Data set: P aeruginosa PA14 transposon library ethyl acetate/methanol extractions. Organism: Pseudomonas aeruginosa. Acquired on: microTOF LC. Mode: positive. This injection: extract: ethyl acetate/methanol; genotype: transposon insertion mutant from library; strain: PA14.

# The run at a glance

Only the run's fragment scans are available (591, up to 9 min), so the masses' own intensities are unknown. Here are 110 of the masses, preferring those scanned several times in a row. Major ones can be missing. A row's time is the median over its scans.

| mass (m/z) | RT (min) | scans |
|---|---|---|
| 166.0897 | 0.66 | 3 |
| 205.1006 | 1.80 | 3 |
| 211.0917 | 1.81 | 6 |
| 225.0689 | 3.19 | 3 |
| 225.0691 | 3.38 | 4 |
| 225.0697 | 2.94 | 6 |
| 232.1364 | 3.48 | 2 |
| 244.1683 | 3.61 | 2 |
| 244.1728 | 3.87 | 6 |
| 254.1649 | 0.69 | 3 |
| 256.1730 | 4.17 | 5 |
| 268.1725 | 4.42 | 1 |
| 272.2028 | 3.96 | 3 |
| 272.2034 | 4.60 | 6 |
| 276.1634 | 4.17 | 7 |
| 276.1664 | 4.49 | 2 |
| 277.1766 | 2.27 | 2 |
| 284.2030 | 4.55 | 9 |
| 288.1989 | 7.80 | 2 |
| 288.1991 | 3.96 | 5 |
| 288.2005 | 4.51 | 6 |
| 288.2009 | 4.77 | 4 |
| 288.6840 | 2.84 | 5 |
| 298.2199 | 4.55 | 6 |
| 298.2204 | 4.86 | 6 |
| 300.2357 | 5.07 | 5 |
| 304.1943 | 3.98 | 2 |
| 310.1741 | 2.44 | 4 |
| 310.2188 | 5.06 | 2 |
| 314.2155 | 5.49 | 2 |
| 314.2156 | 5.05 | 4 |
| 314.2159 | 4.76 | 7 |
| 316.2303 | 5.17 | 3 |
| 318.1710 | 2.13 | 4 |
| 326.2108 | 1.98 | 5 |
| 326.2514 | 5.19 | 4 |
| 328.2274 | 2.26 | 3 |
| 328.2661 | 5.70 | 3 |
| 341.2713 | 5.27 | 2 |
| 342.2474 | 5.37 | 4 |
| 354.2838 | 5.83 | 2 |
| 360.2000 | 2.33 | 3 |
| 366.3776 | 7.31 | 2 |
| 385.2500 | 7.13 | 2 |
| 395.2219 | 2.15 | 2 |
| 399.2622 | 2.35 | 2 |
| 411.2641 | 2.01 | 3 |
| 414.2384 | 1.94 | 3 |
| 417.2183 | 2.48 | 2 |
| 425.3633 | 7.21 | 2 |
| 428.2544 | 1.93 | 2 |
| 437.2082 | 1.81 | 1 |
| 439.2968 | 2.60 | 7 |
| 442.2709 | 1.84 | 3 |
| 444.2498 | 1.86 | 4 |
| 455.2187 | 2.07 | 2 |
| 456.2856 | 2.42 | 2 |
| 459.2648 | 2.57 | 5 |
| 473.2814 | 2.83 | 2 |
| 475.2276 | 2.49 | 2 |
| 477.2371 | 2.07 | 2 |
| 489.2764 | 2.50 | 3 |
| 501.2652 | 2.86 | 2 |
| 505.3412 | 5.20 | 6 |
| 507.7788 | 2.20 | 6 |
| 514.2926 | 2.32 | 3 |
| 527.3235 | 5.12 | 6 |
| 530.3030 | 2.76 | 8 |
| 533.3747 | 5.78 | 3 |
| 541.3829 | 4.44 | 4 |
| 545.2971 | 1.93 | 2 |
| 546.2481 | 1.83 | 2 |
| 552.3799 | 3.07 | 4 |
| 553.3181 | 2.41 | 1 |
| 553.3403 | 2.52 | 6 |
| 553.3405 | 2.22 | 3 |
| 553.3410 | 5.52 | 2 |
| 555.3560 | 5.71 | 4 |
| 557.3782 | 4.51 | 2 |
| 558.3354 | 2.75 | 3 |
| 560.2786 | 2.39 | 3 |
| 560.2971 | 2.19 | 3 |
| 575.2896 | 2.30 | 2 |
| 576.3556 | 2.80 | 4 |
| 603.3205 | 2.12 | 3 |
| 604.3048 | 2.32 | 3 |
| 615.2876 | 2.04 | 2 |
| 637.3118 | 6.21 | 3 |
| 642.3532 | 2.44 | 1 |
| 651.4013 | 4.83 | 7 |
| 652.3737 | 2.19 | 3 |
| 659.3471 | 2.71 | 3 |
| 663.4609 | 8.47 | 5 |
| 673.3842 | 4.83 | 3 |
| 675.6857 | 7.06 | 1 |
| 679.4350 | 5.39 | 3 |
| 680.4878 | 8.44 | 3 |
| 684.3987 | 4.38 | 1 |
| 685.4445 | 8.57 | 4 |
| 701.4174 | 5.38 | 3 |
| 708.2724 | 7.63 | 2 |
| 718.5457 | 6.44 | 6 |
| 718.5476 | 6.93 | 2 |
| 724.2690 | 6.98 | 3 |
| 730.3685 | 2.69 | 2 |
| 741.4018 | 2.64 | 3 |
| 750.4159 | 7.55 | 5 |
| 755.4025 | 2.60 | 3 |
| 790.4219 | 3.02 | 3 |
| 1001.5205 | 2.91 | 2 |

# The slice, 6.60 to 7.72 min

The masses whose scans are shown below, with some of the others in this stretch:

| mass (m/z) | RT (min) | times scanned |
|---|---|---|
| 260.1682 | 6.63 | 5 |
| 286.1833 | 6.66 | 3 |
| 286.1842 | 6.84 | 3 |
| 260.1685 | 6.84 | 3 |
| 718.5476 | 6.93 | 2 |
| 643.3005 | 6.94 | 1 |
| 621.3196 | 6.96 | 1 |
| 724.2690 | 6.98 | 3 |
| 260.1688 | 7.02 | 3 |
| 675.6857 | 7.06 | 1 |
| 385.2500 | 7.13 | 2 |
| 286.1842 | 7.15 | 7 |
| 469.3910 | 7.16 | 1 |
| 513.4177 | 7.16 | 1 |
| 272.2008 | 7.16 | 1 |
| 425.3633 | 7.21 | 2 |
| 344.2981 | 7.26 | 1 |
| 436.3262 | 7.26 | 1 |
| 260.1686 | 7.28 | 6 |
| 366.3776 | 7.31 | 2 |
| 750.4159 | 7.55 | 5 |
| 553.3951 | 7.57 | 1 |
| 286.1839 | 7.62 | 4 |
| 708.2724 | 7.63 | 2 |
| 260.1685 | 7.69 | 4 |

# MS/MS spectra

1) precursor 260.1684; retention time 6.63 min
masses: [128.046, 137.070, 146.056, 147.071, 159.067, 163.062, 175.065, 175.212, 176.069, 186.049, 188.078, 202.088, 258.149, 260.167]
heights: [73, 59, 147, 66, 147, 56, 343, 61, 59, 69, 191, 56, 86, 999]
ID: Probably not a sample metabolite as such: calcium adduct ion, CaC15H26N+. This scan alone may not settle the call.

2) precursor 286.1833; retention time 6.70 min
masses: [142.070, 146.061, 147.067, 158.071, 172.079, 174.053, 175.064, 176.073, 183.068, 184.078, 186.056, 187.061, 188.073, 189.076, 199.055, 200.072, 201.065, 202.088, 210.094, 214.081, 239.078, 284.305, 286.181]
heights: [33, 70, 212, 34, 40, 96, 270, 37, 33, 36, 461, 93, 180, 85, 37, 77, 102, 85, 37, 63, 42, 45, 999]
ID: Probably not a sample metabolite as such: calcium adduct ion, CaC15H29NNa+.

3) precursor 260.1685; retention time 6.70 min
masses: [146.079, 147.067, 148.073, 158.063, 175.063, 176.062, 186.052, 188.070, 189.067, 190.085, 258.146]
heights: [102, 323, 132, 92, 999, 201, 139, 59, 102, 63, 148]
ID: Likely formula C16H21NO2 ([M+H]+, ion C16H22NO2+).
Ranked candidates for C16H21NO2 [M+H]+: 2-heptyl-3-hydroxy-4(1H)-Quinolone, CCCCCCCc1nc2ccccc2c(O)c1O: 38% | not listed: 62%
Fragment ions: m/z 188.070 C11H10NO2+ (loss of C5H12) | m/z 190.085 C11H12NO2+ (loss of C5H10)

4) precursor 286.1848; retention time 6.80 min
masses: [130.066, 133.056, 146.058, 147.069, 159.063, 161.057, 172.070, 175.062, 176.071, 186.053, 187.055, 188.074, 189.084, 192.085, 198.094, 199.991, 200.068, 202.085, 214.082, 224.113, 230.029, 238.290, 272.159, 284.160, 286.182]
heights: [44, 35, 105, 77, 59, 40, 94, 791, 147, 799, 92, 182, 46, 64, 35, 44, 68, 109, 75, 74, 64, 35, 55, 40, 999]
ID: Probably not a sample metabolite as such: calcium adduct ion, CaC15H29NNa+.

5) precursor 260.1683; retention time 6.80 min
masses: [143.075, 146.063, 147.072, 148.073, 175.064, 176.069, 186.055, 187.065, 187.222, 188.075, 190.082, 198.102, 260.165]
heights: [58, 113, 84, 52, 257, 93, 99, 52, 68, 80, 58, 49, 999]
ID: Probably not a sample metabolite as such: calcium adduct ion, CaC15H26N+. This scan alone may not settle the call.

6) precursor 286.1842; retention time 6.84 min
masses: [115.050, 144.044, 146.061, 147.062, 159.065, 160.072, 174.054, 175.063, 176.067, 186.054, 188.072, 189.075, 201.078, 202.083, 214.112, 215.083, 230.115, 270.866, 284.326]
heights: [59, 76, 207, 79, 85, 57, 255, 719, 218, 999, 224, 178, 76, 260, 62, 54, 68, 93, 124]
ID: Probably not a sample metabolite as such: calcium adduct ion, CaC15H29NNa+.

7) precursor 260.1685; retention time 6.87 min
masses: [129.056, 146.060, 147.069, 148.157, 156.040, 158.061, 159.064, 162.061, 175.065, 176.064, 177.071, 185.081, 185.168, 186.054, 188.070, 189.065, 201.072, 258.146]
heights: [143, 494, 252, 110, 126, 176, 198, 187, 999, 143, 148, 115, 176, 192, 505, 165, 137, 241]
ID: Probably not a sample metabolite as such: calcium adduct ion, CaC15H26N+. This scan alone may not settle the call.

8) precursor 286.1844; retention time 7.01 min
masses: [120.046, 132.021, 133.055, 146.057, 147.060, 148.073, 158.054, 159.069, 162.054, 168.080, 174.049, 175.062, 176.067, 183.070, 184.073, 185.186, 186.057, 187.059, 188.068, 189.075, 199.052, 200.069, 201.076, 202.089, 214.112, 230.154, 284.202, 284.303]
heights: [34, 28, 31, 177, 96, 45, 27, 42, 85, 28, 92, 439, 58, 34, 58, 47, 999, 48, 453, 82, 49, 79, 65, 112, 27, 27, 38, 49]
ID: Probably not a sample metabolite as such: calcium adduct ion, CaC17H28N+.

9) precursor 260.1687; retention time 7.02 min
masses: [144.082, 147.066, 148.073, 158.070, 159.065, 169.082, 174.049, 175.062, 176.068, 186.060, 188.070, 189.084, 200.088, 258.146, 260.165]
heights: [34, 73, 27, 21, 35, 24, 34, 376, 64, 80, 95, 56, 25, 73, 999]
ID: Probably not a sample metabolite as such: calcium adduct ion, CaC15H26N+. This scan alone may not settle the call.

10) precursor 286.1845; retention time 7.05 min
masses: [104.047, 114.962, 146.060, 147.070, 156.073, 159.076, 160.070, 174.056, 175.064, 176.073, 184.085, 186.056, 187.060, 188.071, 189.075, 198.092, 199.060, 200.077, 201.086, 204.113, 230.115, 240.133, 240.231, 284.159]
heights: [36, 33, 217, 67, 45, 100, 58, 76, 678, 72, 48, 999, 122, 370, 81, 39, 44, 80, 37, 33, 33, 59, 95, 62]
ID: Probably not a sample metabolite as such: calcium adduct ion, CaC17H28N+.

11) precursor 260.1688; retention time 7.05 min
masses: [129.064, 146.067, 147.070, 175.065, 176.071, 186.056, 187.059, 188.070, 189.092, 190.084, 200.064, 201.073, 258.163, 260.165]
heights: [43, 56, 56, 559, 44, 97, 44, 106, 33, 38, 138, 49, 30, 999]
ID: Probably not a sample metabolite as such: calcium adduct ion, CaC15H26N+.

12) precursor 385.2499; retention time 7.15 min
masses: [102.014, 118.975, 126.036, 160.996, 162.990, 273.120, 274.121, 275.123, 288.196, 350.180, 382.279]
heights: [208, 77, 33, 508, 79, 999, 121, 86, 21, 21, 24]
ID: Likely formula C19H36N4S2 ([M+H]+, ion C19H37N4S2+).
Ranked candidates for C19H36N4S2 [M+H]+: 6-(dioctylamino)-1H-1,3,5-triazine-2,4-dithione, CCCCCCCCN(CCCCCCCC)c1nc(=S)[nH]c(=S)[nH]1: 10% | 6-[bis(2-ethylhexyl)amino]-1H-1,3,5-triazine-2,4-dithione, CCCCC(CC)CN(CC(CC)CCCC)c1nc(=S)[nH]c(=S)[nH]1: 6% | not listed: 84%
Fragment ions: m/z 118.975 C2H3N2S2+ | m/z 273.120 C11H21N4S2+

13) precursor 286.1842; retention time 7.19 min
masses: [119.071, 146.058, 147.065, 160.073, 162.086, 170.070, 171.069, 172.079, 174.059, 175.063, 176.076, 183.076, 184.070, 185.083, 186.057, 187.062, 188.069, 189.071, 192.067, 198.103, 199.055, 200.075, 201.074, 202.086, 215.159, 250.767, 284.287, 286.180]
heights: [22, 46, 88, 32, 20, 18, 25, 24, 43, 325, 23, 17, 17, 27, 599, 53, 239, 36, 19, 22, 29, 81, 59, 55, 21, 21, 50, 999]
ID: Probably not a sample metabolite as such: calcium adduct ion, CaC17H28N+.

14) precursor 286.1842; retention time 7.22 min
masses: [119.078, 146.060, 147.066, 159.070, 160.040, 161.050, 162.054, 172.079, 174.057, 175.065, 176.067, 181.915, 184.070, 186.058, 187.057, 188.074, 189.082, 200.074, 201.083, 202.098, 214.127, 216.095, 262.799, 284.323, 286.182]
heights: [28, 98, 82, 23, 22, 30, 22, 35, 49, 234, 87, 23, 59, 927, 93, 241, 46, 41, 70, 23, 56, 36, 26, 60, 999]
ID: Probably not a sample metabolite as such: calcium adduct ion, CaC15H29NNa+.

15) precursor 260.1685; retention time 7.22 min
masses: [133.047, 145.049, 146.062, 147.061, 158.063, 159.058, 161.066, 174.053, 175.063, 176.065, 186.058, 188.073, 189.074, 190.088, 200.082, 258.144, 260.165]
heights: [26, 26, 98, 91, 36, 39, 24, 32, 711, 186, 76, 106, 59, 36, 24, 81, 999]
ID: Probably not a sample metabolite as such: calcium adduct ion, CaC15H26N+. This scan alone may not settle the call.

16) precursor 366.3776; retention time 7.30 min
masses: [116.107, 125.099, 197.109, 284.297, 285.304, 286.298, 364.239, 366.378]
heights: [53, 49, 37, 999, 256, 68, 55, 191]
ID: Best ion formula, uncertain: C24H48NO+.
Fragment ions: m/z 116.107 C6H14NO+ | m/z 284.297 C18H38NO+ (loss of C6H10)

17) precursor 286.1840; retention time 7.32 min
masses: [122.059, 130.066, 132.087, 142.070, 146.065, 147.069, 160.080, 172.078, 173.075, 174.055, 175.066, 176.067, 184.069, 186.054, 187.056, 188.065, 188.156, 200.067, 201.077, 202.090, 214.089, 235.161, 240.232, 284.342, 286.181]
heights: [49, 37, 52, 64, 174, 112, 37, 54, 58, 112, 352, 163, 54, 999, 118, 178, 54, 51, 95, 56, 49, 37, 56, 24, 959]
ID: Probably not a sample metabolite as such: calcium adduct ion, CaC15H29NNa+.

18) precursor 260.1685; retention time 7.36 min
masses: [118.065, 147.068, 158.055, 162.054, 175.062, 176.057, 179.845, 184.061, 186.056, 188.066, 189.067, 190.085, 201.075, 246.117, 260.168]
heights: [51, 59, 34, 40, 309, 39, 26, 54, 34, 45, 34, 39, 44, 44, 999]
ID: Probably not a sample metabolite as such: calcium adduct ion, CaC15H26N+. This scan alone may not settle the call.

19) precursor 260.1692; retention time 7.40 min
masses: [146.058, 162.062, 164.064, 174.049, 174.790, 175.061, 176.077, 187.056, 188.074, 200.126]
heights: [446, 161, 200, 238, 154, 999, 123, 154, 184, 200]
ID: Probably not a sample metabolite as such: calcium adduct ion, CaC15H26N+. This scan alone may not settle the call.

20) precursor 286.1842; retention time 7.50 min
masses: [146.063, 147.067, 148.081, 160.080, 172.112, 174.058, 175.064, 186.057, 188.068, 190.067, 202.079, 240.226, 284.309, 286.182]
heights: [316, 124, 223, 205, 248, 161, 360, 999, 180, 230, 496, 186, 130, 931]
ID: Best ion formula, uncertain: C18H24NO2+. This scan alone may not settle the call.

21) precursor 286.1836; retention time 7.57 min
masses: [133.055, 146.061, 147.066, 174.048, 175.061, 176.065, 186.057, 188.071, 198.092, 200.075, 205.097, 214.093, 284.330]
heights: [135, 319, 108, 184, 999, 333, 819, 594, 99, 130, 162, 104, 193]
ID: Likely formula C18H23NO2 ([M+H]+, ion C18H24NO2+).

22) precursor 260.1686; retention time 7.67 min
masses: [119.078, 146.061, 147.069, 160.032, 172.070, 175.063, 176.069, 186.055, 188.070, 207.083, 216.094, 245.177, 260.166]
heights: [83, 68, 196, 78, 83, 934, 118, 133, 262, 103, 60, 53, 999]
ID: Likely formula C16H21NO2 ([M+H]+, ion C16H22NO2+).
Ranked candidates for C16H21NO2 [M+H]+: 2-heptyl-3-hydroxy-4(1H)-Quinolone, CCCCCCCc1nc2ccccc2c(O)c1O: 25% | not listed: 75%
Fragment ions: m/z 146.061 C9H8NO+ | m/z 188.070 C11H10NO2+ (loss of C5H12) | m/z 260.166 C16H22NO2+ precursor

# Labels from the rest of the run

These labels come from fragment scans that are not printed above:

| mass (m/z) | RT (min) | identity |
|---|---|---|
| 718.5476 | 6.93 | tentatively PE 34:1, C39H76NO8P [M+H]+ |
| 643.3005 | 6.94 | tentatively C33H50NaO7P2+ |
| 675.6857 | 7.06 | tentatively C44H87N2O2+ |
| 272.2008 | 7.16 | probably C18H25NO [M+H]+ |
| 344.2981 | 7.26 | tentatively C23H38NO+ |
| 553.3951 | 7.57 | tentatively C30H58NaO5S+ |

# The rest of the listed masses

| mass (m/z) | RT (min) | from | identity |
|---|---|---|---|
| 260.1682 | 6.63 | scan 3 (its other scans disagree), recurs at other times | probably C16H21NO2 [M+H]+ (perhaps background, or a peak's tail) |
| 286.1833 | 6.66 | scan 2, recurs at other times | probably a calcium adduct ion (perhaps background, or a peak's tail) |
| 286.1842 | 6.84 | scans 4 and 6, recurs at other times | probably a calcium adduct ion (perhaps background, or a peak's tail) |
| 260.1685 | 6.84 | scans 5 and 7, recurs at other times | probably a calcium adduct ion (perhaps background, or a peak's tail) |
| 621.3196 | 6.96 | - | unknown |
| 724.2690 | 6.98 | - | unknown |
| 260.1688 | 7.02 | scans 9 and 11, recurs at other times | probably a calcium adduct ion (perhaps background, or a peak's tail) |
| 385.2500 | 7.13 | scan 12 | probably C19H36N4S2 [M+H]+ |
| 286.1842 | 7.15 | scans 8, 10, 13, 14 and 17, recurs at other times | probably a calcium adduct ion (perhaps background, or a peak's tail) |
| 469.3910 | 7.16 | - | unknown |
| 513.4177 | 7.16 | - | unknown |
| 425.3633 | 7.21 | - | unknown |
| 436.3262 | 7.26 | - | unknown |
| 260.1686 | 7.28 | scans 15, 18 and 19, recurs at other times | probably a calcium adduct ion (perhaps background, or a peak's tail) |
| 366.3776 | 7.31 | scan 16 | tentatively C24H48NO+ |
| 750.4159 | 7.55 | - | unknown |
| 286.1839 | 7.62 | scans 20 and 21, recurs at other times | probably C18H23NO2 [M+H]+ (perhaps background, or a peak's tail) |
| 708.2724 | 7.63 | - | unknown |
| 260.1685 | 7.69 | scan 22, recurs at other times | probably C16H21NO2 [M+H]+ (perhaps background, or a peak's tail) |